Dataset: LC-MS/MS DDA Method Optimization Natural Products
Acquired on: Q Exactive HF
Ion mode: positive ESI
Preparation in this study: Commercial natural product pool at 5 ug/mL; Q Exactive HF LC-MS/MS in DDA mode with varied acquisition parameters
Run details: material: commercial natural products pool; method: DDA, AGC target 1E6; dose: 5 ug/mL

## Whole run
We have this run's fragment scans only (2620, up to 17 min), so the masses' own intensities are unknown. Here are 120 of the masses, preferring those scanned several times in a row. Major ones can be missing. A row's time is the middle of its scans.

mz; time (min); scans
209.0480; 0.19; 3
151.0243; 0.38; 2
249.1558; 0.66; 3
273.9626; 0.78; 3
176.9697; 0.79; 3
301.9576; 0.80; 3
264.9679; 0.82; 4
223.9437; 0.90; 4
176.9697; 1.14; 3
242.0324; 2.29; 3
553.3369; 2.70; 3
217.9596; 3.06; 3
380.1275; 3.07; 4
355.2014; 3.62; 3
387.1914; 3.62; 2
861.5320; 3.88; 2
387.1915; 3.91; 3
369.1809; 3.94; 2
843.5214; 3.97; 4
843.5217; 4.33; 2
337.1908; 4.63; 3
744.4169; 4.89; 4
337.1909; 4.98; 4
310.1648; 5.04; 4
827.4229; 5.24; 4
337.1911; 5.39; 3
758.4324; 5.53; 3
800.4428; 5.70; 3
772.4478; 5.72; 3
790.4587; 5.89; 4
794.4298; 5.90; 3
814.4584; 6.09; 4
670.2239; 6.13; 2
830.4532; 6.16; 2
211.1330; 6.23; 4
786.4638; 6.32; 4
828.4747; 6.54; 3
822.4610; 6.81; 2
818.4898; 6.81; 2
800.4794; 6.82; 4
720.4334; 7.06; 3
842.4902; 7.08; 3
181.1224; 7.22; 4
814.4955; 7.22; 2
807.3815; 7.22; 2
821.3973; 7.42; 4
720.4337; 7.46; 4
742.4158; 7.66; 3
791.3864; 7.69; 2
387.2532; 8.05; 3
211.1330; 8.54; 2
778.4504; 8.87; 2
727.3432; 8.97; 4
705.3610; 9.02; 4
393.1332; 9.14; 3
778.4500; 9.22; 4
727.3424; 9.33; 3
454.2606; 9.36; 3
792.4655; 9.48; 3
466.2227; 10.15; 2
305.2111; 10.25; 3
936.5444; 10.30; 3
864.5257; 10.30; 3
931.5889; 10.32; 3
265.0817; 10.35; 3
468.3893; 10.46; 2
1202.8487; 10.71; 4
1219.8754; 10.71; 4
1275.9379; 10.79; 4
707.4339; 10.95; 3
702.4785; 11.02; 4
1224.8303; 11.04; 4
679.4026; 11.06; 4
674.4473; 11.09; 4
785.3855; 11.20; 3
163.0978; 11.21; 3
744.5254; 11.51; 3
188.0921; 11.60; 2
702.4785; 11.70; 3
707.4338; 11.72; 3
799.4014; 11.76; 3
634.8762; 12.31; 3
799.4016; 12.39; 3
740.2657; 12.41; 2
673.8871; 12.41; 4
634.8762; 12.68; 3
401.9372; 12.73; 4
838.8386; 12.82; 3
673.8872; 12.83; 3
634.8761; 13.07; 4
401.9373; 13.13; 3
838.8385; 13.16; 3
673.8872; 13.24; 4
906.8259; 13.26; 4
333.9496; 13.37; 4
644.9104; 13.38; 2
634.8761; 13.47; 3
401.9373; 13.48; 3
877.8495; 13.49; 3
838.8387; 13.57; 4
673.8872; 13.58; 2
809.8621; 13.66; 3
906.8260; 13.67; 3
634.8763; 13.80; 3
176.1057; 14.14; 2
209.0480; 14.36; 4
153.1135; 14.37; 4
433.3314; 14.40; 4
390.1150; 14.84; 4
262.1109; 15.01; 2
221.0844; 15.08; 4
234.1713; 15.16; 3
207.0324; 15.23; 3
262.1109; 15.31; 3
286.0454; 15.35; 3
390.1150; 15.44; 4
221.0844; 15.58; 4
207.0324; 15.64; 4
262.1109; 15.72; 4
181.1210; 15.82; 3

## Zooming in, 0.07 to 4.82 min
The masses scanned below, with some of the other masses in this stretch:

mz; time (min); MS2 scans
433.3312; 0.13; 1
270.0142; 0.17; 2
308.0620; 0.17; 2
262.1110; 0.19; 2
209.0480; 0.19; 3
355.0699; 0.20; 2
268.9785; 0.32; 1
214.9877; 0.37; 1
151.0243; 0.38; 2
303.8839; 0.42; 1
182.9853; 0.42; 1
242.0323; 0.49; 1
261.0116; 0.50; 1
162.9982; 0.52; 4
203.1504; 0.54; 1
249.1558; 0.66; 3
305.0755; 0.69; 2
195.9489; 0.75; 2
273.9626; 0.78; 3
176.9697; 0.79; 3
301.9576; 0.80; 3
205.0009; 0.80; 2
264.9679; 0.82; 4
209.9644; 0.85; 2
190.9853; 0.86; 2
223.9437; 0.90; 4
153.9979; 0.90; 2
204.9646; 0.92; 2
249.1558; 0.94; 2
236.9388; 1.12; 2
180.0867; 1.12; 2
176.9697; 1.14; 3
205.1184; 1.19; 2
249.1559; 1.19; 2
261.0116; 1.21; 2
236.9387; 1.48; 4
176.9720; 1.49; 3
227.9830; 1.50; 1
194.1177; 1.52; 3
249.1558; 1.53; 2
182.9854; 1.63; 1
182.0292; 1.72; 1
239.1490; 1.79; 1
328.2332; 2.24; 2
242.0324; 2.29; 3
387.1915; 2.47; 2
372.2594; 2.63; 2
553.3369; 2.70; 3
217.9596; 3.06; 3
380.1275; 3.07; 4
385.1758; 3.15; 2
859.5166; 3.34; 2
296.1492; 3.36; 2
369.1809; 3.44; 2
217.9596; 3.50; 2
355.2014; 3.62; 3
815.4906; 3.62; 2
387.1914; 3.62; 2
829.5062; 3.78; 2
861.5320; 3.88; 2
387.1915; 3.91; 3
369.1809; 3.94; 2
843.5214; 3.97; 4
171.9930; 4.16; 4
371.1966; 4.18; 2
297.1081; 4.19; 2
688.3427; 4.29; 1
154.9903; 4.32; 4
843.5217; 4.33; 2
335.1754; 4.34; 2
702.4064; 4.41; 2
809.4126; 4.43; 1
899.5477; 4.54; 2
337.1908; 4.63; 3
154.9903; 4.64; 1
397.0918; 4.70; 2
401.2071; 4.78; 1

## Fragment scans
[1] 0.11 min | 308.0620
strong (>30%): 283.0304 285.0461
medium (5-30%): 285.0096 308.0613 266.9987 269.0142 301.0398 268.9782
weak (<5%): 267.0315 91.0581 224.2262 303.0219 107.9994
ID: Reads as metal adduct ion. Confidence 0.62.

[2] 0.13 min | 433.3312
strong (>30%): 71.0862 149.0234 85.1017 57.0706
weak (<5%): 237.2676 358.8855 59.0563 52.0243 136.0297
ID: Likely formula C27H44O4 ([M+H]+, ion C27H45O4+). Confidence 0.92. Likely class: Benzene and substituted derivatives.
Candidates for C27H44O4 [M+H]+, with the chance of each: CC(C)CCCCCCCOC(=O)c1ccccc1C(=O)OCCCCCCC(C)C 0.14; 2-O-decyl 1-O-nonyl benzene-1,2-dicarboxylate, CCCCCCCCCCOC(=O)c1ccccc1C(=O)OCCCCCCCCC 0.09; other 0.77
Fragment ions: 57.0706: C4H9+; 71.0862: C5H11+; 85.1017: C6H13+; 149.0234: C8H5O3+

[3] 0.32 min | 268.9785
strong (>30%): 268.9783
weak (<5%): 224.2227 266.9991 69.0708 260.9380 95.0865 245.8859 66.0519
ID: Reads as inorganic or metal-containing ion. A better scan would help confirm this. Confidence 0.78.

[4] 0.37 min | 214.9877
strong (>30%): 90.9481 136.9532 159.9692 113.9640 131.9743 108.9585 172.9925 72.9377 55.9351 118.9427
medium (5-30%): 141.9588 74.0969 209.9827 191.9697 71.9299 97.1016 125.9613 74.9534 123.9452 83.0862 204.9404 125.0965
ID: Reads as inorganic or metal-containing ion. Confidence 0.80.

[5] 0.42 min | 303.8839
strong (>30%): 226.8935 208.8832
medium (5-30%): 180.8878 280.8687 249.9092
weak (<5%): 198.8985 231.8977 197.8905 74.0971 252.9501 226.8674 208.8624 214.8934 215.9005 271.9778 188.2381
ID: Reads as inorganic or metal-containing ion. Confidence 0.80.

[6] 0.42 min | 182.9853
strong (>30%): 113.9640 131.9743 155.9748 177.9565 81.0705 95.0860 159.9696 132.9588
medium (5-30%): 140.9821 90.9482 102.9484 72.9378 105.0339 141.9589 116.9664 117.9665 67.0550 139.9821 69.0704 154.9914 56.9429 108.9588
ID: Probably not a sample metabolite as such: iron adduct ion, FeC5H7N2O2+. Confidence 0.91.

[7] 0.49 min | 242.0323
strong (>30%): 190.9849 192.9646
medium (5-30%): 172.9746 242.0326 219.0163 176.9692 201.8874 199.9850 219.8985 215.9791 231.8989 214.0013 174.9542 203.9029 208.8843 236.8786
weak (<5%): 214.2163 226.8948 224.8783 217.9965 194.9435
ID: Reads as inorganic or metal-containing ion. Confidence 0.80.

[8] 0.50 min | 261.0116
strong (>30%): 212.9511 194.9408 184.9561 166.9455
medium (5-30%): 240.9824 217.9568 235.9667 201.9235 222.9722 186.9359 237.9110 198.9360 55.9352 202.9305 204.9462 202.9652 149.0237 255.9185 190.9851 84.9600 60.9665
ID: Reads as inorganic or metal-containing ion. Confidence 0.80.

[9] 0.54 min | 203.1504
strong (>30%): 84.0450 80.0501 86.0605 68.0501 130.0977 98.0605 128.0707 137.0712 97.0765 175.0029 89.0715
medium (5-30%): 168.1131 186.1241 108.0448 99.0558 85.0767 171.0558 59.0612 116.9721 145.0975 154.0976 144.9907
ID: Likely formula C8H18N4O2 ([M+H]+, ion C8H19N4O2+). Confidence 0.78.
Fragment ions: 59.0612: C2H7N2+ (C6H12N2O2 lost); 68.0501: C4H6N+ (C4H13N3O2 lost); 80.0501: C5H6N+; 84.0450: C4H6NO+ (C4H13N3O lost); 85.0767: C4H9N2+ (C4H10N2O2 lost); 86.0605: C4H8NO+ (C4H11N3O lost); 89.0715: C3H9N2O+ (C5H10N2O lost); 97.0765: C5H9N2+ (C3H10N2O2 lost); 98.0605: C5H8NO+ (C3H11N3O lost); 99.0558: C4H7N2O+ (C4H12N2O lost); 108.0448: C6H6NO+; 128.0707: C6H10NO2+ (C2H9N3 lost); 130.0977: C5H12N3O+ (C3H7NO lost); 145.0975: C6H13N2O2+ (C2H6N2 lost); 154.0976: C7H12N3O+; 168.1131: C8H14N3O+ (H2O + NH3 lost); 186.1241: C8H16N3O2+ (NH3 lost)

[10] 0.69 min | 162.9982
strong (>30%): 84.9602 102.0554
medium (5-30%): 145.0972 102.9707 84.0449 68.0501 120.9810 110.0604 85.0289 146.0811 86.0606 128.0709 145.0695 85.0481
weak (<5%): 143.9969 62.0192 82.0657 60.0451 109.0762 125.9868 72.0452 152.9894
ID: Reads as inorganic or metal-containing ion. A better scan would help confirm this. Confidence 0.78.

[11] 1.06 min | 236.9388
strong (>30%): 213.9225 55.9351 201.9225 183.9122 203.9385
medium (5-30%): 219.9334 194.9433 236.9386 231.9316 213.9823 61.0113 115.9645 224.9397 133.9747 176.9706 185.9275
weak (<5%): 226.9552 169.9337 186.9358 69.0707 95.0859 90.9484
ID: Reads as inorganic or metal-containing ion. Confidence 0.80.

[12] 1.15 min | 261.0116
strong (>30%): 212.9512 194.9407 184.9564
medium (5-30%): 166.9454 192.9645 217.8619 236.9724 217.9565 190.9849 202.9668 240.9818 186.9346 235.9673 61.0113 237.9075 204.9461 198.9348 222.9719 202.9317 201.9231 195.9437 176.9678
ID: Reads as inorganic or metal-containing ion. Confidence 0.80.

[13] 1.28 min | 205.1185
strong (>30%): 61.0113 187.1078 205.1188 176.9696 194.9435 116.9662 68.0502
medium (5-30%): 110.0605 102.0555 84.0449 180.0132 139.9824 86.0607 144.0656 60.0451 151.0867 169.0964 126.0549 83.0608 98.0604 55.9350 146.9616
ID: Likely formula C8H16N2O4 ([M+H]+, ion C8H17N2O4+).

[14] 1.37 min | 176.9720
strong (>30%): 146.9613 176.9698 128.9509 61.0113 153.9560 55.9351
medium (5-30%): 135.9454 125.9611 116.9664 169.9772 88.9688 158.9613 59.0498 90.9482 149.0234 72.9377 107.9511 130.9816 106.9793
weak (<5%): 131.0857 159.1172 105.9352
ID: Reads as inorganic or metal-containing ion. Confidence 0.80.

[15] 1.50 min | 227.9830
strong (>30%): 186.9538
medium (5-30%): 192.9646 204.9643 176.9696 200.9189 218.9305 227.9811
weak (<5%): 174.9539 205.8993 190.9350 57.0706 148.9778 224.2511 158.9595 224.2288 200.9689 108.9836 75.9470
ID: Reads as inorganic or metal-containing ion. Confidence 0.65.

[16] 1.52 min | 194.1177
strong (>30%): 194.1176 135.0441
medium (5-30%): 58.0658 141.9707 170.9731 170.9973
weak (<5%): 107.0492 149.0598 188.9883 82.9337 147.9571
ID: Likely formula C11H15NO2 ([M+H]+, ion C11H16NO2+). A better scan would help confirm this. Confidence 0.86.
Candidates for C11H15NO2 [M+H]+, with the chance of each: 1,3-Benzodioxolylbutanamine, CCC(N)Cc1ccc2c(c1)OCO2 0.17; other 0.83
Fragment ions: 58.0658: C3H8N+ (C8H8O2 lost); 135.0441: C8H7O2+ (C3H9N lost); 194.1176: C11H16NO2+ (precursor)

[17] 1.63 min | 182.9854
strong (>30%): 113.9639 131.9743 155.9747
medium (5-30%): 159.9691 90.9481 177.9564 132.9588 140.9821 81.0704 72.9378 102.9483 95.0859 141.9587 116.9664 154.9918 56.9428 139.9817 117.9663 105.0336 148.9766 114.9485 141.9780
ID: Reads as inorganic or metal-containing ion. Confidence 0.80.

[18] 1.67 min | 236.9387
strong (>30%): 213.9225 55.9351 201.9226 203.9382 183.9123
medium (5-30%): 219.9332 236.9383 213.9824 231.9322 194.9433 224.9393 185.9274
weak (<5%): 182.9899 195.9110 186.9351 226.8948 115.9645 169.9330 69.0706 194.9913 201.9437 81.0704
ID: Reads as inorganic or metal-containing ion. Confidence 0.80.

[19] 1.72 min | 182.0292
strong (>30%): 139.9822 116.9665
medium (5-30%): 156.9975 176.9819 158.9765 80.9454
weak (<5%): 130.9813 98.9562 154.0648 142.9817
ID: Reads as inorganic or metal-containing ion. Confidence 0.80.

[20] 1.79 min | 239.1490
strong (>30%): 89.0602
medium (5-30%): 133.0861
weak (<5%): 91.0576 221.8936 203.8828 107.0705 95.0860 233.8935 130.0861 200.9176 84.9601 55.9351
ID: Likely formula C10H22O6 ([M+H]+, ion C10H23O6+). A better scan would help confirm this. Confidence 0.89.
Candidates for C10H22O6 [M+H]+, with the chance of each: pentaethylene glycol, OCCOCCOCCOCCOCCO 0.29; other 0.71
Fragment ions: 89.0602: C4H9O2+ (C6H14O4 lost); 133.0861: C6H13O3+ (C4H10O3 lost)

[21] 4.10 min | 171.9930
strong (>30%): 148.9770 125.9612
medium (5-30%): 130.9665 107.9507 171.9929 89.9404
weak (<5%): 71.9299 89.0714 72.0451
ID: Reads as inorganic or metal-containing ion. Confidence 0.80.

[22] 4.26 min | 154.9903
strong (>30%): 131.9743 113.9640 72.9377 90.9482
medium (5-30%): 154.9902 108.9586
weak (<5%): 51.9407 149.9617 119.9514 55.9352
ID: Reads as inorganic or metal-containing ion. Confidence 0.80.

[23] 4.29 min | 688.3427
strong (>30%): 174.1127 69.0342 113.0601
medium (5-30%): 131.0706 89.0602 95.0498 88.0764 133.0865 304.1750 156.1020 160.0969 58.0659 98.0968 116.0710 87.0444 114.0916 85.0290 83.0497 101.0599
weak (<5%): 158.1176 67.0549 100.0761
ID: Fragments with one fitting formula: 174.1127 C8H16NO3+, 160.0969 C7H14NO3+, 156.1020 C8H14NO2+, 133.0865 C6H13O3+, 131.0706 C6H11O3+, 116.0710 C5H10NO2+, 114.0916 C6H12NO+, 113.0601 C6H9O2+, 101.0599 C5H9O2+, 98.0968 C6H12N+, 89.0602 C4H9O2+, 87.0444 C4H7O2+, 85.0290 C4H5O2+, 83.0497 C5H7O+. Formula: undetermined. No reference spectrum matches.

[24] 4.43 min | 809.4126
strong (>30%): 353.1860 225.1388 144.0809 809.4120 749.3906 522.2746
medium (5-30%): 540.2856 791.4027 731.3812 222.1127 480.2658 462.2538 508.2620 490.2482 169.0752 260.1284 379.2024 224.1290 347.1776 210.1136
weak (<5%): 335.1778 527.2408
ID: Likely formula C46H56N4O9 ([M+H]+, ion C46H57N4O9+). Confidence 0.99.
Candidates for C46H56N4O9 [M+H]+, with the chance of each: Leurosine, CCC12CN3CCc4c([nH]c5ccccc45)C(C(=O)OC)(c4cc5c(cc4OC)N(C)C4C(O)(C(=O)OC)C(OC(C)=O)C6(CC)C=CCN7CCC54C76)CC(C3)C1O2 0.19; C=CC1(O)CC2CN(CCc3c([nH]c4ccccc34)C(C(=O)OC)(c3cc4c(cc3OC)N(C)C3C(O)(C(=O)OC)C(OC(C)=O)C5(CC)C=CCN6CCC43C65)C2)C1 0.05; CCC1(O)CC2CC(C(=O)OC)(c3cc4c(cc3OC)N(C)C3C(O)(C(=O)OC)C(OC(C)=O)C5(CC)C=CCN6CCC43C65)n3c4c(c5ccccc53)CCN(C1)C42 0.04; Catharanthamine, CCC12CC3CN(CCc4c([nH]c5ccccc45)C(C(=O)OC)(c4cc5c(cc4OC)N(C)C4C(O)(C(=O)OC)C(OC(C)=O)C6(CC)C=CCN7CCC54C76)C3O1)C2 0.03; other 0.69
Fragment ions: 144.0809: C10H10N+; 210.1136: C11H16NO3+; 222.1127: C12H16NO3+; 224.1290: C12H18NO3+; 225.1388: C15H17N2+; 260.1284: C15H18NO3+; 347.1776: C10H27N4O9+; 353.1860: C21H25N2O3+; 379.2024: C23H27N2O3+; 462.2538: C31H32N3O+; 480.2658: C31H34N3O2+; 490.2482: C32H32N3O2+; 522.2746: C33H36N3O3+; 527.2408: C28H35N2O8+; 540.2856: C33H38N3O4+; 731.3812: C44H51N4O6+ (C2H6O3 lost); 749.3906: C44H53N4O7+ (C2H4O2 lost); 791.4027: C46H55N4O8+ (H2O lost); 809.4120: C46H57N4O9+ (precursor)

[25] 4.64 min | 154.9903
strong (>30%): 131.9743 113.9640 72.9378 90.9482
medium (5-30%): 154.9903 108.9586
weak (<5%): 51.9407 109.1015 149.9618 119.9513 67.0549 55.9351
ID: Reads as inorganic or metal-containing ion. Confidence 0.80.

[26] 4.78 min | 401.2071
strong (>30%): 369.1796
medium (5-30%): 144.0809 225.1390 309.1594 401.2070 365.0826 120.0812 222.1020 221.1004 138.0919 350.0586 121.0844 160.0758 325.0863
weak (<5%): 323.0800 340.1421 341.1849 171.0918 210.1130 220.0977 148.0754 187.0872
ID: Likely formula C22H28N2O5 ([M+H]+, ion C22H29N2O5+).

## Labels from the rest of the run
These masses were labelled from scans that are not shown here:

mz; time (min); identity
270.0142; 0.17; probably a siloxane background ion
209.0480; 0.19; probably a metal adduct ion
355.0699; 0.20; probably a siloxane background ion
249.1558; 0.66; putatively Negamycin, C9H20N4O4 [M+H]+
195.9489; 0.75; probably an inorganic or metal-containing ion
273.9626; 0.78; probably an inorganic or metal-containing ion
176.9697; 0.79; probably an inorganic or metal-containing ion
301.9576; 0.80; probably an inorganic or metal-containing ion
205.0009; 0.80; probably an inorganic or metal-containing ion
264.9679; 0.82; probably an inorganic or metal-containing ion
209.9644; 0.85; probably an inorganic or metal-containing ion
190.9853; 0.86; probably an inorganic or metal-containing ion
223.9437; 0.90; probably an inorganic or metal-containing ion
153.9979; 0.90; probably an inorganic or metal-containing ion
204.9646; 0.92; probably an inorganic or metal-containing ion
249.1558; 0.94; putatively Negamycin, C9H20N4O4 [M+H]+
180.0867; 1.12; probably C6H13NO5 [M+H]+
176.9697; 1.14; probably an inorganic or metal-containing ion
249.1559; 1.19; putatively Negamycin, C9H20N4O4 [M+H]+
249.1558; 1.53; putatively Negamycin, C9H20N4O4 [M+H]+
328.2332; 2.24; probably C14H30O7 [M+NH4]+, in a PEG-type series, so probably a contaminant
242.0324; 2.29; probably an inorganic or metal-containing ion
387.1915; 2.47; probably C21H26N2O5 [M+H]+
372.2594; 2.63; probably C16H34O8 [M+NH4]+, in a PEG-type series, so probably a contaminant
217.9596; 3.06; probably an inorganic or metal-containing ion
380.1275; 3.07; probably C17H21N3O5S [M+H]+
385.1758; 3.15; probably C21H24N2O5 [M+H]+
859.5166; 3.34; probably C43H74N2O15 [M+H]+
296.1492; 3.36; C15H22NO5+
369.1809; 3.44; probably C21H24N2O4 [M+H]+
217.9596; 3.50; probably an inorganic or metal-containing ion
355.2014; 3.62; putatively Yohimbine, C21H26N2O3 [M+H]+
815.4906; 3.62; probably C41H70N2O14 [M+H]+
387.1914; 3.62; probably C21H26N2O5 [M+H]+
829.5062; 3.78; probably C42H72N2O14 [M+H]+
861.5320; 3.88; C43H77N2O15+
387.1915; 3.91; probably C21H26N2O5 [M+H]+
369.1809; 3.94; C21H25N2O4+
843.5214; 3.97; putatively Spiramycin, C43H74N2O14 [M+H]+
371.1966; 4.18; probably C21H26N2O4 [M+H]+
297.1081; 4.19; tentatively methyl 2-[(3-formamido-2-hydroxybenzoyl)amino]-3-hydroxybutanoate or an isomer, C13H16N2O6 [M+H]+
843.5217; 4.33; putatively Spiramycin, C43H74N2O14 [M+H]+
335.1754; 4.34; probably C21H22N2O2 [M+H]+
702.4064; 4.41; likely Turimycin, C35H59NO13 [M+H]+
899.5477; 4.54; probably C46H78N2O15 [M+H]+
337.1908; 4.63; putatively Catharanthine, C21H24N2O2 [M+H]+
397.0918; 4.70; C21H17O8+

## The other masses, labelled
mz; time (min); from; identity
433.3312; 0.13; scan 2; probably C27H44O4 [M+H]+
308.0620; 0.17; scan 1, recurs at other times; probably a metal adduct ion (perhaps background, or a peak's tail)
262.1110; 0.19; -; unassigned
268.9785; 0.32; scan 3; probably an inorganic or metal-containing ion
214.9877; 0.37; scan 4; probably an inorganic or metal-containing ion
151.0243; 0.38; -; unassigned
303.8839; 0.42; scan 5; probably an inorganic or metal-containing ion
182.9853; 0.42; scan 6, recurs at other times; probably an iron adduct ion (perhaps background, or a peak's tail)
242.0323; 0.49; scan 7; probably an inorganic or metal-containing ion
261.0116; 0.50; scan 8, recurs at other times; probably an inorganic or metal-containing ion (perhaps background, or a peak's tail)
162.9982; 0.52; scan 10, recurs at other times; probably an inorganic or metal-containing ion (perhaps background, or a peak's tail)
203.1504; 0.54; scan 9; probably C8H18N4O2 [M+H]+
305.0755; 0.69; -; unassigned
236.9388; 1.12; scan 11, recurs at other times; probably an inorganic or metal-containing ion (perhaps background, or a peak's tail)
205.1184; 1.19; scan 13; probably C8H16N2O4 [M+H]+
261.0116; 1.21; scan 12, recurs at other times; probably an inorganic or metal-containing ion (perhaps background, or a peak's tail)
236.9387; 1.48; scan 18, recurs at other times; probably an inorganic or metal-containing ion (perhaps background, or a peak's tail)
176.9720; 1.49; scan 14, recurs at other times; probably an inorganic or metal-containing ion (perhaps background, or a peak's tail)
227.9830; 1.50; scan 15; probably an inorganic or metal-containing ion
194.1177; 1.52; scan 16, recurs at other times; probably C11H15NO2 [M+H]+ (perhaps background, or a peak's tail)
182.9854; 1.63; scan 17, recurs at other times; probably an inorganic or metal-containing ion (perhaps background, or a peak's tail)
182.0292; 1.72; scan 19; probably an inorganic or metal-containing ion
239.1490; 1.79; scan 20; probably C10H22O6 [M+H]+
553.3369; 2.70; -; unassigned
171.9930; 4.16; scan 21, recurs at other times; probably an inorganic or metal-containing ion (perhaps background, or a peak's tail)
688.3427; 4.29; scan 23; unassigned
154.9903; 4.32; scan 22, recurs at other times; probably an inorganic or metal-containing ion (perhaps background, or a peak's tail)
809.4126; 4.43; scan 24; probably C46H56N4O9 [M+H]+
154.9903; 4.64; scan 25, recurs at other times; probably an inorganic or metal-containing ion (perhaps background, or a peak's tail)
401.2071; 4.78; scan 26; probably C22H28N2O5 [M+H]+